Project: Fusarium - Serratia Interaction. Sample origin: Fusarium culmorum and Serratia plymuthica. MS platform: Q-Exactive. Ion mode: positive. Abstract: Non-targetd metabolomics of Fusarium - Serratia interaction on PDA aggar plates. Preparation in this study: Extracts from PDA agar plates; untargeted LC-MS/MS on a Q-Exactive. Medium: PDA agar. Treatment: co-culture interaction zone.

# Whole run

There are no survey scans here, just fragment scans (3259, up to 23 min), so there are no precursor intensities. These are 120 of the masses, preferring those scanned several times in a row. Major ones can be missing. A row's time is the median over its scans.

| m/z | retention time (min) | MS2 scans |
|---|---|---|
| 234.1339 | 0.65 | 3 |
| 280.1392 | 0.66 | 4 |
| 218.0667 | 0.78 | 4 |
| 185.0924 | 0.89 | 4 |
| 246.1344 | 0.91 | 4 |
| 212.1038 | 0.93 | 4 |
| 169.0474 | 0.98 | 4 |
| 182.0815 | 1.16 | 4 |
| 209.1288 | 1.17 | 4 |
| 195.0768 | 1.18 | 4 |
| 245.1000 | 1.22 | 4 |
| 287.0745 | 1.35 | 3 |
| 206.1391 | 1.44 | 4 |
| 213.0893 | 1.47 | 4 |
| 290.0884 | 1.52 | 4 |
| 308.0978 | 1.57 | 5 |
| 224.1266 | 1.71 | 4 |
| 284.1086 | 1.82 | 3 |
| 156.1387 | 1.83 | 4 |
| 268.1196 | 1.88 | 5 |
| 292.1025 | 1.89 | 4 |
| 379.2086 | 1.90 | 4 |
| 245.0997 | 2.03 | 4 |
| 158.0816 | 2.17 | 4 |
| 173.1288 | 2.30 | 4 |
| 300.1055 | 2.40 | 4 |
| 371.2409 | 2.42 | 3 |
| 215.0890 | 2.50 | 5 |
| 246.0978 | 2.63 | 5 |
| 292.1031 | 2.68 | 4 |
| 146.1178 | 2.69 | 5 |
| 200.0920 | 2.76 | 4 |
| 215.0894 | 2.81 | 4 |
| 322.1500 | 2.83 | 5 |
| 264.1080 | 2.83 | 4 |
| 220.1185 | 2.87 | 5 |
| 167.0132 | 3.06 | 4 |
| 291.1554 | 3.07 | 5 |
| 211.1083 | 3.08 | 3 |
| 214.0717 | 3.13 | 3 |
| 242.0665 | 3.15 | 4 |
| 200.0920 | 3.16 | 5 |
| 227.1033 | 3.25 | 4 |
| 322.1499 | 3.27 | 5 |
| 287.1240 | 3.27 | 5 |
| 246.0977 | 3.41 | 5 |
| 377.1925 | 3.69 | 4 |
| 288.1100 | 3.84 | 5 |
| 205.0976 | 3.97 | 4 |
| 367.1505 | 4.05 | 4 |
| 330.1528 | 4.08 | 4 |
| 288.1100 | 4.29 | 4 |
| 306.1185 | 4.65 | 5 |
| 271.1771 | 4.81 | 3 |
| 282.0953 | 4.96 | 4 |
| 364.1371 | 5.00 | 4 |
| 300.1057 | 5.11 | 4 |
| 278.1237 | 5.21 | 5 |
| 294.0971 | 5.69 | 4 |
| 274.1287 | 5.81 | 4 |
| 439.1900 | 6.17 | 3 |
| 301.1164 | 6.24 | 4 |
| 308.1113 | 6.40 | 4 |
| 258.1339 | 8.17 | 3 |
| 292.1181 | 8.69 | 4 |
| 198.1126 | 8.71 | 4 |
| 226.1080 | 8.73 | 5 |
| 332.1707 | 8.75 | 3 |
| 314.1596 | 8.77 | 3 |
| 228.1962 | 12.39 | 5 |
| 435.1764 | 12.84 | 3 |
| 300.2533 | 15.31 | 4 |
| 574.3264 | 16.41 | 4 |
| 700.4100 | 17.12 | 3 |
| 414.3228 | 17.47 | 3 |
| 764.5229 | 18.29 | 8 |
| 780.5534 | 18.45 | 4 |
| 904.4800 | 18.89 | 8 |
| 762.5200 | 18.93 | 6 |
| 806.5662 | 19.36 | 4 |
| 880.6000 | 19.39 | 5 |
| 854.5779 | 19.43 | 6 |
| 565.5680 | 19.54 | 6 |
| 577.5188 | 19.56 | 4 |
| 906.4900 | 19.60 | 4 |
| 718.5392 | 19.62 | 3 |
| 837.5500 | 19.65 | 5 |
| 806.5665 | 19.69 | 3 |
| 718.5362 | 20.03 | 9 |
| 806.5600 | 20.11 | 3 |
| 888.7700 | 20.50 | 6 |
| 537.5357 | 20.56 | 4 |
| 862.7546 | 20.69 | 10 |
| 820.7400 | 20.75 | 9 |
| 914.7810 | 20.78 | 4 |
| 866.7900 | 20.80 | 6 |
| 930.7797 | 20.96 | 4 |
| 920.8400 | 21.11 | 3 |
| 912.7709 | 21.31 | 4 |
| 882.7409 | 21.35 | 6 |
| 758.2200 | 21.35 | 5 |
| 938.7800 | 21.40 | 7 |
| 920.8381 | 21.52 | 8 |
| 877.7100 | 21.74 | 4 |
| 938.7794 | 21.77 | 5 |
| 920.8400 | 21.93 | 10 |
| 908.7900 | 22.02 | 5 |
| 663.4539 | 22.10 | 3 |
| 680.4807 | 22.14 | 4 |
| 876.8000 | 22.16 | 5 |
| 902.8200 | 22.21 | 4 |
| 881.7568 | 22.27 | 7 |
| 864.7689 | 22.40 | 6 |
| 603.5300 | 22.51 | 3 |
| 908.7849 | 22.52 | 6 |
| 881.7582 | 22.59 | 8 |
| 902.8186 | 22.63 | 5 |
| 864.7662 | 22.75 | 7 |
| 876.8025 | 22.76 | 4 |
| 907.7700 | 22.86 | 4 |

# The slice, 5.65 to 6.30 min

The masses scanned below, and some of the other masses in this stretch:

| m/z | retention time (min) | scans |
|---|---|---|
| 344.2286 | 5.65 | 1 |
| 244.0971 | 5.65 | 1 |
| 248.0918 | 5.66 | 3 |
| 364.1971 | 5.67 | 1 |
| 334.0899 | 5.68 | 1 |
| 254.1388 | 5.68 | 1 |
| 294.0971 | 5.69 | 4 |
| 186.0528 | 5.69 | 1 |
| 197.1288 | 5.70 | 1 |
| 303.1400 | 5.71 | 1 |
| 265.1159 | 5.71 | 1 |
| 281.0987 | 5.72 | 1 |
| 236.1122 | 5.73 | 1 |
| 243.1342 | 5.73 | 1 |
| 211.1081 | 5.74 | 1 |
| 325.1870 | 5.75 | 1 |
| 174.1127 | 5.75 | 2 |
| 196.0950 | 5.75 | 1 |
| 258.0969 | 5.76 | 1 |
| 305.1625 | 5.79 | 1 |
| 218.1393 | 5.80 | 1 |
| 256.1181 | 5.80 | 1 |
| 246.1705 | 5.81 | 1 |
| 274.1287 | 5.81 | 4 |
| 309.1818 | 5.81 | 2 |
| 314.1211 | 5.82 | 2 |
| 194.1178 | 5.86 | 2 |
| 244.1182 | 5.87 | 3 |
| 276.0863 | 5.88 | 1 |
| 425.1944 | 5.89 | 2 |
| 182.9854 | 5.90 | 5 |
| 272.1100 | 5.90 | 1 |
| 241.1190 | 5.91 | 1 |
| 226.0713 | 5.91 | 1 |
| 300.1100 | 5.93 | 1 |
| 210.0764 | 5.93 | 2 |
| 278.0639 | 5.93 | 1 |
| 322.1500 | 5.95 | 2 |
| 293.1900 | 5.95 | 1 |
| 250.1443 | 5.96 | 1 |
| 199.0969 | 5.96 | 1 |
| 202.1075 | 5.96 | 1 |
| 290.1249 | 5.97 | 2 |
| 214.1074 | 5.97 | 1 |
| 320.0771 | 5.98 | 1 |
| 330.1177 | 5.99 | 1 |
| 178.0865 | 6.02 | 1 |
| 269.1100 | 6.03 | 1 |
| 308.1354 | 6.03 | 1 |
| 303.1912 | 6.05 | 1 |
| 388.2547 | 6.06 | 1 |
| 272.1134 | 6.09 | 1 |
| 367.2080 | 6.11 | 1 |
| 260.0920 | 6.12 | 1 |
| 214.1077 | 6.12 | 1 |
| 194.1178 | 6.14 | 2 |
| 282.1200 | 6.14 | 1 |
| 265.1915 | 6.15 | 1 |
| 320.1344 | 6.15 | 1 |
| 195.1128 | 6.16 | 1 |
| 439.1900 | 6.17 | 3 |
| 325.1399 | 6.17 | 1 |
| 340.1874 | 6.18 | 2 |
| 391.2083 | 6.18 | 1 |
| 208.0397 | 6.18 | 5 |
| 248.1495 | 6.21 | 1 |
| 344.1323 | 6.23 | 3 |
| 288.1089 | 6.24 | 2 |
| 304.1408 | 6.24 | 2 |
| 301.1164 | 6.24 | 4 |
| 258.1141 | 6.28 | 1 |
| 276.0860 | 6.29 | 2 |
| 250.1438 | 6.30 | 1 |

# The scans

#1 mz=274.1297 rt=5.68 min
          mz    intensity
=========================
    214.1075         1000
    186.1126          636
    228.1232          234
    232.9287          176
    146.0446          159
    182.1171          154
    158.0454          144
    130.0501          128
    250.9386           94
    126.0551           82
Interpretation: Ion C12H20NO6+, likely [M+H]+ of C12H19NO6; structure open. (p = 0.87).
Peak formulas, by exact mass:
  228.1232 C11H18NO4+
  214.1075 C10H16NO4+
  186.1126 C9H16NO3+
  182.1171 C10H16NO2+
  158.0454 C6H8NO4+
  146.0446 C5H8NO4+
  130.0501 C5H8NO3+
  126.0551 C6H8NO2+

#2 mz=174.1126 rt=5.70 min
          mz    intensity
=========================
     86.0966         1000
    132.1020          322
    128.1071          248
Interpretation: Tentatively N-acetyl-l-leucine, CC(=O)NC(CC(C)C)C(=O)O or a related isomer (C8H15NO3, [M+H]+). (p = 0.63).
Peak formulas, by exact mass:
  132.1020 C6H14NO2+
  128.1071 C7H14NO+
  86.0966 C5H12N+

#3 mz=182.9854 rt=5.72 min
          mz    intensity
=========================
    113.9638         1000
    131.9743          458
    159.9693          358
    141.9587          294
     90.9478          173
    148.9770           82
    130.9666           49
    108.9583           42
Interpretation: Reads as iron adduct ion (FeC5H7N2O2+). (p = 0.91)

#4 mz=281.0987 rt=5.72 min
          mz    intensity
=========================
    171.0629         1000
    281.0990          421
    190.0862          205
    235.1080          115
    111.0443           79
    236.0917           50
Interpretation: No annotation.

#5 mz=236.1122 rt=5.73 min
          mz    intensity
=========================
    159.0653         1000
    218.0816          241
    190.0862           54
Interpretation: Tentatively triacetin, CC(=O)OCC(COC(C)=O)OC(C)=O (C9H14O6, [M+NH4]+). (p = 0.61).
Candidates for C9H14O6 [M+NH4]+, with the chance of each:
  triacetin, CC(=O)OCC(COC(C)=O)OC(C)=O (0.61)
  other (0.39)
Peak formulas, by exact mass:
  159.0653 C7H11O4+

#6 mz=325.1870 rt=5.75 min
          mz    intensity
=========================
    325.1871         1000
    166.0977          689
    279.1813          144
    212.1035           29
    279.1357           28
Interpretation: Ion C15H25N4O4+, likely [M+H]+ of C15H24N4O4; structure open. (p = 0.89). Class: Carboxylic acids and derivatives.
Peak formulas, by exact mass:
  325.1871 C15H25N4O4+ (precursor)
  279.1813 C14H23N4O2+
  279.1357 C14H19N2O4+
  212.1035 C9H14N3O3+
  166.0977 C8H12N3O+

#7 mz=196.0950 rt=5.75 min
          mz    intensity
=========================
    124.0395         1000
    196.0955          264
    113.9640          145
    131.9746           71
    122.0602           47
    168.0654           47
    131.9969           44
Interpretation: Elutes with scan 2, and together they fit one molecule, C8H15NO3, as [M+H]+ there and [M+Na]+ here. So this ion is probably C8H15NNaO3+.

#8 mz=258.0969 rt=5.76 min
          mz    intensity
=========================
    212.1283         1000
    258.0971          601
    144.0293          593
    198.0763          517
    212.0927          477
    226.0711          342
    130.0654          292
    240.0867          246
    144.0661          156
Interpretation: Tentative composition C11H16NO6+. (p = 0.79). Class: Carboxylic acids and derivatives.
Peak formulas, by exact mass:
  258.0971 C11H16NO6+ (precursor)
  240.0867 C11H14NO5+
  226.0711 C10H12NO5+
  212.0927 C10H14NO4+
  198.0763 C9H12NO4+
  144.0661 C6H10NO3+
  144.0293 C5H6NO4+
  130.0654 C9H8N+

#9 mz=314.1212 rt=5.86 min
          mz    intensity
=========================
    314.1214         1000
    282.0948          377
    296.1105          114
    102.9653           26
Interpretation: Tentative composition C12H21NNaO7+. Another ion of the same compound would help confirm this. (p = 0.61).
Peak formulas, by exact mass:
  314.1214 C12H21NNaO7+ (precursor)
  296.1105 C12H19NNaO6+
  282.0948 C11H17NNaO6+

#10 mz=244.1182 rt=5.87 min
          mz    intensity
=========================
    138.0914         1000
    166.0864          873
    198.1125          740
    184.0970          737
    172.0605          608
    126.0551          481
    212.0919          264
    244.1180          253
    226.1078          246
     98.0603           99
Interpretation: Ion formula C11H18NO5+; adduct and structure open. (p = 1.00). Class: Carboxylic acids and derivatives.
Peak formulas, by exact mass:
  244.1180 C11H18NO5+ (precursor)
  226.1078 C11H16NO4+
  212.0919 C10H14NO4+
  198.1125 C10H16NO3+
  184.0970 C9H14NO3+
  172.0605 C7H10NO4+
  166.0864 C9H12NO2+
  138.0914 C8H12NO+
  126.0551 C6H8NO2+
  98.0603 C5H8NO+

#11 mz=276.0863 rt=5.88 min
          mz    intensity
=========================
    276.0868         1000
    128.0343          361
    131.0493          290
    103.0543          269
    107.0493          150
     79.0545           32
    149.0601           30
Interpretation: Tentative composition C14H14NO5+. (p = 0.64).
Candidates for C14H13NO5 [M+H]+, with the chance of each:
  O=C(O)C(Cc1ccccc1)n1cc(O)c(=O)c(O)c1 (in silico) (0.13)
  other (0.87)
Peak formulas, by exact mass:
  276.0868 C14H14NO5+ (precursor)
  149.0601 C9H9O2+
  131.0493 C9H7O+
  128.0343 C5H6NO3+
  107.0493 C7H7O+
  103.0543 C8H7+
  79.0545 C6H7+

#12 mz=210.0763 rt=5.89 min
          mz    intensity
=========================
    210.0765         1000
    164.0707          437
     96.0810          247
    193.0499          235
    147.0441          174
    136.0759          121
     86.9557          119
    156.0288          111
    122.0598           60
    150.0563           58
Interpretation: Ion formula C10H12NO4+; adduct and structure open. (p = 1.00).
Peak formulas, by exact mass:
  210.0765 C10H12NO4+ (precursor)
  193.0499 C10H9O4+
  164.0707 C9H10NO2+
  156.0288 C6H6NO4+
  147.0441 C9H7O2+
  136.0759 C8H10NO+
  122.0598 C7H8NO+
  96.0810 C6H10N+

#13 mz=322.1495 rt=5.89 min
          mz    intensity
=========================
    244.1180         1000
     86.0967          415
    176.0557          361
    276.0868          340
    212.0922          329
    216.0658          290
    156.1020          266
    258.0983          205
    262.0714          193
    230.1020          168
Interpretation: Ion C13H24NO8+, likely [M+H]+ of C13H23NO8; structure open. (p = 0.98).
Peak formulas, by exact mass:
  258.0983 C11H16NO6+
  244.1180 C11H18NO5+
  230.1020 C10H16NO5+
  212.0922 C10H14NO4+
  176.0557 C6H10NO5+
  156.1020 C8H14NO2+
  86.0967 C5H12N+

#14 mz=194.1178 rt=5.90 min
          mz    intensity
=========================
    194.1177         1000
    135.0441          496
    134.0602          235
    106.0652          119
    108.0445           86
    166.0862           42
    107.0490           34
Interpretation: Ion formula C11H16NO2+; adduct and structure open. (p = 1.00).
Peak formulas, by exact mass:
  194.1177 C11H16NO2+ (precursor)
  166.0862 C9H12NO2+
  135.0441 C8H7O2+
  134.0602 C8H8NO+
  108.0445 C6H6NO+
  107.0490 C7H7O+
  106.0652 C7H8N+

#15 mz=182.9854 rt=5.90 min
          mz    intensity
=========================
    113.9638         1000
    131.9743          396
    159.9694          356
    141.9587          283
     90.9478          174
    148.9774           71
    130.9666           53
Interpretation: Reads as inorganic or metal-containing ion. (p = 0.80)

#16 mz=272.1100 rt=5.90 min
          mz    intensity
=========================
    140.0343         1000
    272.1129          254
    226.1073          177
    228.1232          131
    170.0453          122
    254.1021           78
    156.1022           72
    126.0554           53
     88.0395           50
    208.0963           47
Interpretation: Fragments with one fitting formula: 88.0395 C3H6NO2+. Tentative formulas, best first: C10H19NNaO6+ 0.23.

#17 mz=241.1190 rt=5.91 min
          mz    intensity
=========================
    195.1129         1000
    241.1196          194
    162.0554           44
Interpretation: Ion C11H17N2O4+, likely [M+H]+ of C11H16N2O4; structure open. (p = 0.89). Class: Carboxylic acids and derivatives.
Peak formulas, by exact mass:
  241.1196 C11H17N2O4+ (precursor)
  195.1129 C10H15N2O2+
  162.0554 C9H8NO2+

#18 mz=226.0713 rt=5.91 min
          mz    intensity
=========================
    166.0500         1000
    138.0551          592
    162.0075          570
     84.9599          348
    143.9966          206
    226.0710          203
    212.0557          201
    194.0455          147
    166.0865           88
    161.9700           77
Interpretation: Ion C10H12NO5+, likely [M+H]+ of C10H11NO5; structure open. (p = 0.83).
Peak formulas, by exact mass:
  226.0710 C10H12NO5+ (precursor)
  212.0557 C9H10NO5+
  194.0455 C9H8NO4+
  166.0500 C8H8NO3+
  138.0551 C7H8NO2+

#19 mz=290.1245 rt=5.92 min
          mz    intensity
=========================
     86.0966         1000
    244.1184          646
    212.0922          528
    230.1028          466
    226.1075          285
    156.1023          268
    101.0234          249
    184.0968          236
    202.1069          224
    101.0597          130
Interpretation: Ion C12H20NO7+, likely [M+H]+ of C12H19NO7; structure open. (p = 0.96). Class: Carboxylic acids and derivatives.
Peak formulas, by exact mass:
  244.1184 C11H18NO5+
  230.1028 C10H16NO5+
  226.1075 C11H16NO4+
  212.0922 C10H14NO4+
  202.1069 C9H16NO4+
  184.0968 C9H14NO3+
  156.1023 C8H14NO2+
  101.0597 C5H9O2+
  101.0234 C4H5O3+
  86.0966 C5H12N+

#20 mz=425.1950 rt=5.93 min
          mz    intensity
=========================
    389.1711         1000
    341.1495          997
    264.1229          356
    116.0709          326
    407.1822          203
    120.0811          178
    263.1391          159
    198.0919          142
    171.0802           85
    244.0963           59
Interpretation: Ion C20H29N2O8+, likely [M+H]+ of C20H28N2O8; structure open. (p = 0.93).
Candidates for C20H28N2O8 [M+H]+, with the chance of each:
  O=C(CNC(Cc1ccccc1)C(=O)N1CCCC1C(=O)O)C(O)C(O)C(O)CO (in silico) (0.13)
  O=C(O)C1CCCN1C(=O)C(Cc1ccccc1)NCC1(O)OC(CO)C(O)C1O (in silico) (0.04)
  other (0.83)
Peak formulas, by exact mass:
  407.1822 C20H27N2O7+
  389.1711 C20H25N2O6+
  341.1495 C19H21N2O4+
  264.1229 C14H18NO4+
  263.1391 C14H19N2O3+
  244.0963 C14H14NO3+
  198.0919 C13H12NO+
  171.0802 C12H11O+
  120.0811 C8H10N+
  116.0709 C5H10NO2+

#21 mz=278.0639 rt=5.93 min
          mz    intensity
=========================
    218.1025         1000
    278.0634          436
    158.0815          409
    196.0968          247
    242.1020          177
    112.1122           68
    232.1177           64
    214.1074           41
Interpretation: Tentative composition C11H13NNaO6+. Another ion of the same compound would help confirm this. Some main peaks are unassigned, so the spectrum may be mixed.

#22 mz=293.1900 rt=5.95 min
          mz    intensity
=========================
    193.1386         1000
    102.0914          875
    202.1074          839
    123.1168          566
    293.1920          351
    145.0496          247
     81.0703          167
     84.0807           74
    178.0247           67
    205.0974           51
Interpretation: Fragments with one fitting formula: 123.1168 C9H15+, 84.0807 C5H10N+, 81.0703 C6H9+.

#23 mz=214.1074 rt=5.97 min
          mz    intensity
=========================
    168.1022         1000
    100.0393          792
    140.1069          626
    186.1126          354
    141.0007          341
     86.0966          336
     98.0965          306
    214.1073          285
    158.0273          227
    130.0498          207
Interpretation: Ion formula C10H16NO4+; adduct and structure open. (p = 1.00).
Peak formulas, by exact mass:
  214.1073 C10H16NO4+ (precursor)
  186.1126 C9H16NO3+
  168.1022 C9H14NO2+
  140.1069 C8H14NO+
  130.0498 C5H8NO3+
  100.0393 C4H6NO2+
  98.0965 C6H12N+
  86.0966 C5H12N+

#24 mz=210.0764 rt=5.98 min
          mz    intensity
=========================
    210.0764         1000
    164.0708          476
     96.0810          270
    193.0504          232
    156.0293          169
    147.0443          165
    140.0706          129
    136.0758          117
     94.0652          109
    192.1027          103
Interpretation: Ion formula C10H12NO4+; adduct and structure open. (p = 1.00).
Peak formulas, by exact mass:
  210.0764 C10H12NO4+ (precursor)
  193.0504 C10H9O4+
  164.0708 C9H10NO2+
  156.0293 C6H6NO4+
  147.0443 C9H7O2+
  140.0706 C7H10NO2+
  136.0758 C8H10NO+
  96.0810 C6H10N+
  94.0652 C6H8N+

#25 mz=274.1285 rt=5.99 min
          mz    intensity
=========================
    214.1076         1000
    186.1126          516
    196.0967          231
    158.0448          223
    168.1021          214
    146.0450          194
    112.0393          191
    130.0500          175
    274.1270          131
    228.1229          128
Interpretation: Ion C12H20NO6+, likely [M+H]+ of C12H19NO6; structure open. (p = 0.88). Class: Carboxylic acids and derivatives.
Peak formulas, by exact mass:
  274.1270 C12H20NO6+ (precursor)
  228.1229 C11H18NO4+
  214.1076 C10H16NO4+
  196.0967 C10H14NO3+
  186.1126 C9H16NO3+
  168.1021 C9H14NO2+
  158.0448 C6H8NO4+
  146.0450 C5H8NO4+
  130.0500 C5H8NO3+
  112.0393 C5H6NO2+

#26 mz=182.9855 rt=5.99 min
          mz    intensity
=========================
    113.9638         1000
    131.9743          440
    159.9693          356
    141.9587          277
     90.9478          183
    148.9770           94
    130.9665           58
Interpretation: Reads as inorganic or metal-containing ion. (p = 0.80)

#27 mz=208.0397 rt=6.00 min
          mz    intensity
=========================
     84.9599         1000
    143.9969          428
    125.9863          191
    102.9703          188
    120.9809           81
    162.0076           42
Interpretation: Reads as calcium adduct ion (CaC7H10N3O2+). (p = 0.80)

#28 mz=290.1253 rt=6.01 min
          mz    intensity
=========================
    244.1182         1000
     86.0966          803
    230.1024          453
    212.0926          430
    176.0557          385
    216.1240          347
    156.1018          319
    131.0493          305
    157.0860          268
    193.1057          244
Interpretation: Ion C12H20NO7+, likely [M+H]+ of C12H19NO7; structure open. (p = 0.95). Class: Carboxylic acids and derivatives.
Peak formulas, by exact mass:
  244.1182 C11H18NO5+
  230.1024 C10H16NO5+
  216.1240 C10H18NO4+
  212.0926 C10H14NO4+
  176.0557 C6H10NO5+
  157.0860 C8H13O3+
  156.1018 C8H14NO2+
  131.0493 C9H7O+
  86.0966 C5H12N+

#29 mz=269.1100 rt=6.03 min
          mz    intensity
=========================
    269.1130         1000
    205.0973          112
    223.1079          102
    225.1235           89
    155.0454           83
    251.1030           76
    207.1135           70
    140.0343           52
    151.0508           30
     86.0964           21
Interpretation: Fragments with one fitting formula: 86.0964 C5H12N+.

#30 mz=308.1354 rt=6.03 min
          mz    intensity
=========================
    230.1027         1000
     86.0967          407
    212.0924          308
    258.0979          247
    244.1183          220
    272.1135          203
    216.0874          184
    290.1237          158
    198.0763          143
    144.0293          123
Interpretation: Tentative composition C12H22NO8+. (p = 0.63).
Peak formulas, by exact mass:
  290.1237 C12H20NO7+
  272.1135 C12H18NO6+
  258.0979 C11H16NO6+
  244.1183 C11H18NO5+
  230.1027 C10H16NO5+
  216.0874 C9H14NO5+
  212.0924 C10H14NO4+
  198.0763 C9H12NO4+
  144.0293 C5H6NO4+
  86.0967 C5H12N+

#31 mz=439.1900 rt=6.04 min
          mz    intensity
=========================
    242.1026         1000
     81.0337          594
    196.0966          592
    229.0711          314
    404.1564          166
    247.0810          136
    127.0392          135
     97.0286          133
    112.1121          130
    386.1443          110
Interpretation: Ion C17H31N2O11+, likely [M+NH4]+ of C17H27NO11; structure open. (p = 0.71).
Peak formulas, by exact mass:
  404.1564 C17H26NO10+
  386.1443 C17H24NO9+
  247.0810 C10H15O7+
  242.1026 C11H16NO5+
  229.0711 C10H13O6+
  196.0966 C10H14NO3+
  127.0392 C6H7O3+
  112.1121 C7H14N+
  97.0286 C5H5O2+
  81.0337 C5H5O+

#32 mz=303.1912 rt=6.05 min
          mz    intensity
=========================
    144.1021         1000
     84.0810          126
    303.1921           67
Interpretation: Tentative composition C14H27N2O5+. (p = 0.71).
Peak formulas, by exact mass:
  303.1921 C14H27N2O5+ (precursor)
  144.1021 C7H14NO2+
  84.0810 C5H10N+

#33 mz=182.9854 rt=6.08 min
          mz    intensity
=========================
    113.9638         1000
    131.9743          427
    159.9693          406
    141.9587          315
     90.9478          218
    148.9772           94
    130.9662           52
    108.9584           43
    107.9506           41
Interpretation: Reads as inorganic or metal-containing ion. (p = 0.80)

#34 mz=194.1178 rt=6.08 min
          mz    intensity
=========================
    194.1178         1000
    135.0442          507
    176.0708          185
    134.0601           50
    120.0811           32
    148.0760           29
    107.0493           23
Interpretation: Ion formula C11H16NO2+; adduct and structure open. (p = 1.00).
Peak formulas, by exact mass:
  194.1178 C11H16NO2+ (precursor)
  148.0760 C9H10NO+
  135.0442 C8H7O2+
  134.0601 C8H8NO+
  120.0811 C8H10N+
  107.0493 C7H7O+

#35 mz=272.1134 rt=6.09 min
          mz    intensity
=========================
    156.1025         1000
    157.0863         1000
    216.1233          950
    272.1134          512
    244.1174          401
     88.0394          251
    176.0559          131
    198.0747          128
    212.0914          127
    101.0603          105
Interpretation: Ion formula C12H18NO6+; adduct and structure open. (p = 0.96).
Peak formulas, by exact mass:
  272.1134 C12H18NO6+ (precursor)
  244.1174 C11H18NO5+
  216.1233 C10H18NO4+
  212.0914 C10H14NO4+
  176.0559 C6H10NO5+
  157.0863 C8H13O3+
  156.1025 C8H14NO2+
  101.0603 C5H9O2+
  88.0394 C3H6NO2+

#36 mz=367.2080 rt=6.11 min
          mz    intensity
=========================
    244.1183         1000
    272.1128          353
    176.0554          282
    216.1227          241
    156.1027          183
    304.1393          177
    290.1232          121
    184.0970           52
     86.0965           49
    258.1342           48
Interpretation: Fragments with one fitting formula: 156.1027 C8H14NO2+. Tentative formulas, best first: C15H31N2O8+ 0.14.

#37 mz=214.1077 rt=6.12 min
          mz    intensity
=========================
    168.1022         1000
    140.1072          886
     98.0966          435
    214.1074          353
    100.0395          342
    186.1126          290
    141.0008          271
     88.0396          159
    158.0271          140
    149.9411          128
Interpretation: Ion formula C10H16NO4+; adduct and structure open. (p = 1.00). Class: Carboxylic acids and derivatives.
Peak formulas, by exact mass:
  214.1074 C10H16NO4+ (precursor)
  186.1126 C9H16NO3+
  168.1022 C9H14NO2+
  140.1072 C8H14NO+
  100.0395 C4H6NO2+
  98.0966 C6H12N+
  88.0396 C3H6NO2+

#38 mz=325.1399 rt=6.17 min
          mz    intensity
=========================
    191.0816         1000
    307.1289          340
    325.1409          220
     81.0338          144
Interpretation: Likely Quinoxalinedione + 2Methyl +, Cc1cc2[nH]c(=O)c(=O)n(CC(O)C(O)C(O)CO)c2cc1C (C15H20N2O6, [M+H]+). (p = 0.84). Class: Diazanaphthalenes.
Candidates for C15H20N2O6 [M+H]+, with the chance of each:
  Quinoxalinedione + 2Methyl +, Cc1cc2[nH]c(=O)c(=O)n(CC(O)C(O)C(O)CO)c2cc1C (0.84)
  other (0.16)
Peak formulas, by exact mass:
  325.1409 C15H21N2O6+ (precursor)
  307.1289 C15H19N2O5+
  191.0816 C10H11N2O2+ from *n1c(=O)c(=O)[nH]c2cc(C)c(C)cc21
  81.0338 C5H5O+

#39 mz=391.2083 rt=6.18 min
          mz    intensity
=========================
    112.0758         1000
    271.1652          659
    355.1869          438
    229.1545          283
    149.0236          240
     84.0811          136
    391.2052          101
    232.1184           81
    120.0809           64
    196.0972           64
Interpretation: Ion C17H31N2O8+, likely [M+H]+ of C17H30N2O8; structure open. (p = 0.93). Class: Carboxylic acids and derivatives.
Peak formulas, by exact mass:
  391.2052 C17H31N2O8+ (precursor)
  355.1869 C17H27N2O6+
  271.1652 C13H23N2O4+
  232.1184 C10H18NO5+
  229.1545 C11H21N2O3+
  196.0972 C10H14NO3+
  149.0236 C8H5O3+
  120.0809 C8H10N+
  112.0758 C6H10NO+
  84.0811 C5H10N+

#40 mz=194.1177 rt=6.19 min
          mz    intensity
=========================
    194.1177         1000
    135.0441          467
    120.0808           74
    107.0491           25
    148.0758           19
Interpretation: Tentatively (4-carboxyphenyl)methyl-trimethylazanium, C[N+](C)(C)Cc1ccc(C(=O)O)cc1 or a related isomer (C11H16NO2, [M]+). (p = 0.52).
Candidates for C11H16NO2 [M]+, with the chance of each:
  (4-carboxyphenyl)methyl-trimethylazanium, C[N+](C)(C)Cc1ccc(C(=O)O)cc1 (0.33)
  (3-carboxyphenyl)methyl-trimethylazanium, C[N+](C)(C)Cc1cccc(C(=O)O)c1 (0.06)
  other (0.61)
Peak formulas, by exact mass:
  194.1177 C11H16NO2+ (precursor)
  148.0758 C9H10NO+
  135.0441 C8H7O2+
  120.0808 C8H10N+
  107.0491 C7H7O+

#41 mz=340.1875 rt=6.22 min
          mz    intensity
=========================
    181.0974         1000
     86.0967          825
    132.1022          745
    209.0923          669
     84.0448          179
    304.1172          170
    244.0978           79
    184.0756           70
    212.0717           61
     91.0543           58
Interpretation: Ion C16H26N3O5+, likely [M+H]+ of C16H25N3O5; structure open. (p = 0.72).
Candidates for C16H25N3O5 [M+H]+, with the chance of each:
  CC(C)CC(NC(=O)C1CCCN1C(=O)C1CCC(=O)N1)C(=O)O (in silico) (0.08)
  CCC(C)C(NC(=O)C1CCCN1C(=O)C1CCC(=O)N1)C(=O)O (in silico) (0.06)
  other (0.86)
Peak formulas, by exact mass:
  244.0978 C14H14NO3+
  212.0717 C13H10NO2+
  209.0923 C10H13N2O3+
  184.0756 C12H10NO+
  181.0974 C9H13N2O2+
  132.1022 C6H14NO2+
  91.0543 C7H7+
  86.0967 C5H12N+
  84.0448 C4H6NO+

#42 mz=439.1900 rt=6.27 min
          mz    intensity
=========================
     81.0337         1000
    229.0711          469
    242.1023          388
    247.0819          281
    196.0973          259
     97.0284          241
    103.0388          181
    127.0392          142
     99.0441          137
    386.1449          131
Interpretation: Ion C17H31N2O11+, likely [M+NH4]+ of C17H27NO11; structure open. (p = 0.71).
Peak formulas, by exact mass:
  386.1449 C17H24NO9+
  247.0819 C10H15O7+
  242.1023 C11H16NO5+
  229.0711 C10H13O6+
  196.0973 C10H14NO3+
  127.0392 C6H7O3+
  103.0388 C4H7O3+
  99.0441 C5H7O2+
  97.0284 C5H5O2+
  81.0337 C5H5O+

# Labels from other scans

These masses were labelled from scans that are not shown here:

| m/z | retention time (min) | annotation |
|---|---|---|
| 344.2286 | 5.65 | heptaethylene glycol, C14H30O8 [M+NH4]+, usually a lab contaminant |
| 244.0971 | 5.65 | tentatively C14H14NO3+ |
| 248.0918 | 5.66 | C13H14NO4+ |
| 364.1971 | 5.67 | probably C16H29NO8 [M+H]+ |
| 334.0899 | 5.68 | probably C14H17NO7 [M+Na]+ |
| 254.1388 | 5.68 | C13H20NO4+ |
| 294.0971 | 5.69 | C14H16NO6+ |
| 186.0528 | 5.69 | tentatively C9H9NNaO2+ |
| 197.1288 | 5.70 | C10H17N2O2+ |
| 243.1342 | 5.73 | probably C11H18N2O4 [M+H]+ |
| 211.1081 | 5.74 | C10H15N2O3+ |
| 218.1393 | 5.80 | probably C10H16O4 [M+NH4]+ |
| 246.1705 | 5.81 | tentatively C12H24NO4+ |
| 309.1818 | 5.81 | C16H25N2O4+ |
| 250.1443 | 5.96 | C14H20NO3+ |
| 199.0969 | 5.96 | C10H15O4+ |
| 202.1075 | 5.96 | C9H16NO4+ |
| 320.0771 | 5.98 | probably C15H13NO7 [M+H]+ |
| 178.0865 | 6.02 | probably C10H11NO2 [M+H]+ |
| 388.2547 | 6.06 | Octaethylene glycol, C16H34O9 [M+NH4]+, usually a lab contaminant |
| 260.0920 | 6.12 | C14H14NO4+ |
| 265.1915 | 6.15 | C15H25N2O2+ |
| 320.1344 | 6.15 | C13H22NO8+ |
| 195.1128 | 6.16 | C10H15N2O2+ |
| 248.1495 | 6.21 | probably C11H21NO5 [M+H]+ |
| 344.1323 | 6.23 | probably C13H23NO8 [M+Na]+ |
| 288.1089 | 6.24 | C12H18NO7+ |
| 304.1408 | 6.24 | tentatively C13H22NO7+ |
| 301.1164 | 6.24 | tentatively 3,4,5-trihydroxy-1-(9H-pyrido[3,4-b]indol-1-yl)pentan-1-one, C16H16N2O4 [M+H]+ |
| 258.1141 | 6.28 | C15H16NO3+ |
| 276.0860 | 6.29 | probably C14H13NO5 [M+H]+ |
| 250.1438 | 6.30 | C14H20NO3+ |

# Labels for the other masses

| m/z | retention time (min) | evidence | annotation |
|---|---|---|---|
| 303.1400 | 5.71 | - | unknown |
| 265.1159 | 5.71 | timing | probably [M+Na]+ of the molecule that gives 243.1342 (C11H18N2O4) |
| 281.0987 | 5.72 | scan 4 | unknown |
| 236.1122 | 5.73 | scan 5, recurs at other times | tentatively triacetin, C9H14O6 [M+NH4]+ (perhaps background, or a peak's tail) |
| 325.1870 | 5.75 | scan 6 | probably C15H24N4O4 [M+H]+ |
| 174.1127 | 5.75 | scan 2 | tentatively N-acetyl-l-leucine or an isomer, C8H15NO3 [M+H]+ |
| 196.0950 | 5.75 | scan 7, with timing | probably [M+Na]+ of the molecule that gives 174.1127 (tentatively N-acetyl-l-leucine or an isomer) |
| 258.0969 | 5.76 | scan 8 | tentatively C11H16NO6+ |
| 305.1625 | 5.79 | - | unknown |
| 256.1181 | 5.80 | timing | probably [M+H-H2O]+ of the molecule that gives 274.1287 (C12H19NO6) |
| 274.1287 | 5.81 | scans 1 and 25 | probably C12H19NO6 [M+H]+ |
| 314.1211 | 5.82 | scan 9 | tentatively C12H21NNaO7+ |
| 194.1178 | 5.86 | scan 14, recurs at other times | C11H16NO2+ (perhaps background, or a peak's tail) |
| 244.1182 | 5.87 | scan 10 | C11H18NO5+ |
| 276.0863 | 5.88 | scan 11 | tentatively C14H14NO5+ |
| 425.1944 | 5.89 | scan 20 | probably C20H28N2O8 [M+H]+ |
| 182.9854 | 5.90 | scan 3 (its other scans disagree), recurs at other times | probably an iron adduct ion (perhaps background, or a peak's tail) |
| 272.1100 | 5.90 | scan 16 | unknown |
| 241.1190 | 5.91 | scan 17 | probably C11H16N2O4 [M+H]+ |
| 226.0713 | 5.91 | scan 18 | probably C10H11NO5 [M+H]+ |
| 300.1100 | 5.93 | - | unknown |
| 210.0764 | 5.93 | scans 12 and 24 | C10H12NO4+ |
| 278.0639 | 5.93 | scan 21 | tentatively C11H13NNaO6+ (the spectrum may be mixed) |
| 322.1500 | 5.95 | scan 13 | probably C13H23NO8 [M+H]+ |
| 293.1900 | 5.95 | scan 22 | unknown |
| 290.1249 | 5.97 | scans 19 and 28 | probably C12H19NO7 [M+H]+ |
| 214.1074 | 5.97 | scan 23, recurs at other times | C10H16NO4+ (perhaps background, or a peak's tail) |
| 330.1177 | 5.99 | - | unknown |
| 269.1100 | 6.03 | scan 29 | unknown |
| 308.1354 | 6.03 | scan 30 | tentatively C12H22NO8+ |
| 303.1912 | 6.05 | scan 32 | tentatively C14H27N2O5+ |
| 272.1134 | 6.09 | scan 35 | C12H18NO6+ |
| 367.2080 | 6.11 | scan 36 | unknown |
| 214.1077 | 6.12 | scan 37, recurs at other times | C10H16NO4+ (perhaps background, or a peak's tail) |
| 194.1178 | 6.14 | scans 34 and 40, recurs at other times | tentatively (4-carboxyphenyl)methyl-trimethylazanium or an isomer, C11H16NO2 [M]+, usually a lab contaminant (perhaps background, or a peak's tail) |
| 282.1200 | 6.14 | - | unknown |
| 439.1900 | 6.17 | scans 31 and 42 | probably C17H27NO11 [M+NH4]+ |
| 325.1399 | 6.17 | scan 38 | likely Quinoxalinedione + 2Methyl +, C15H20N2O6 [M+H]+ |
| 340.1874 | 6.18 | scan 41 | probably C16H25N3O5 [M+H]+ |
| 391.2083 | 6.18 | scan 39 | probably C17H30N2O8 [M+H]+ |
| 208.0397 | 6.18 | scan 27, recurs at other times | probably a calcium adduct ion (perhaps background, or a peak's tail) |

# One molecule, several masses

- At 5.73 min, 2 masses probably come from one molecule, C11H18N2O4: 243.1342 [M+H]+ and 265.1159 [M+Na]+.
- At 5.75 min, 2 masses probably come from one molecule, tentatively N-acetyl-l-leucine or an isomer (C8H15NO3): 174.1127 [M+H]+ and 196.0950 [M+Na]+.
- At 5.81 min, 2 masses probably come from one molecule, C12H19NO6: 274.1287 [M+H]+ and 256.1181 [M+H-H2O]+.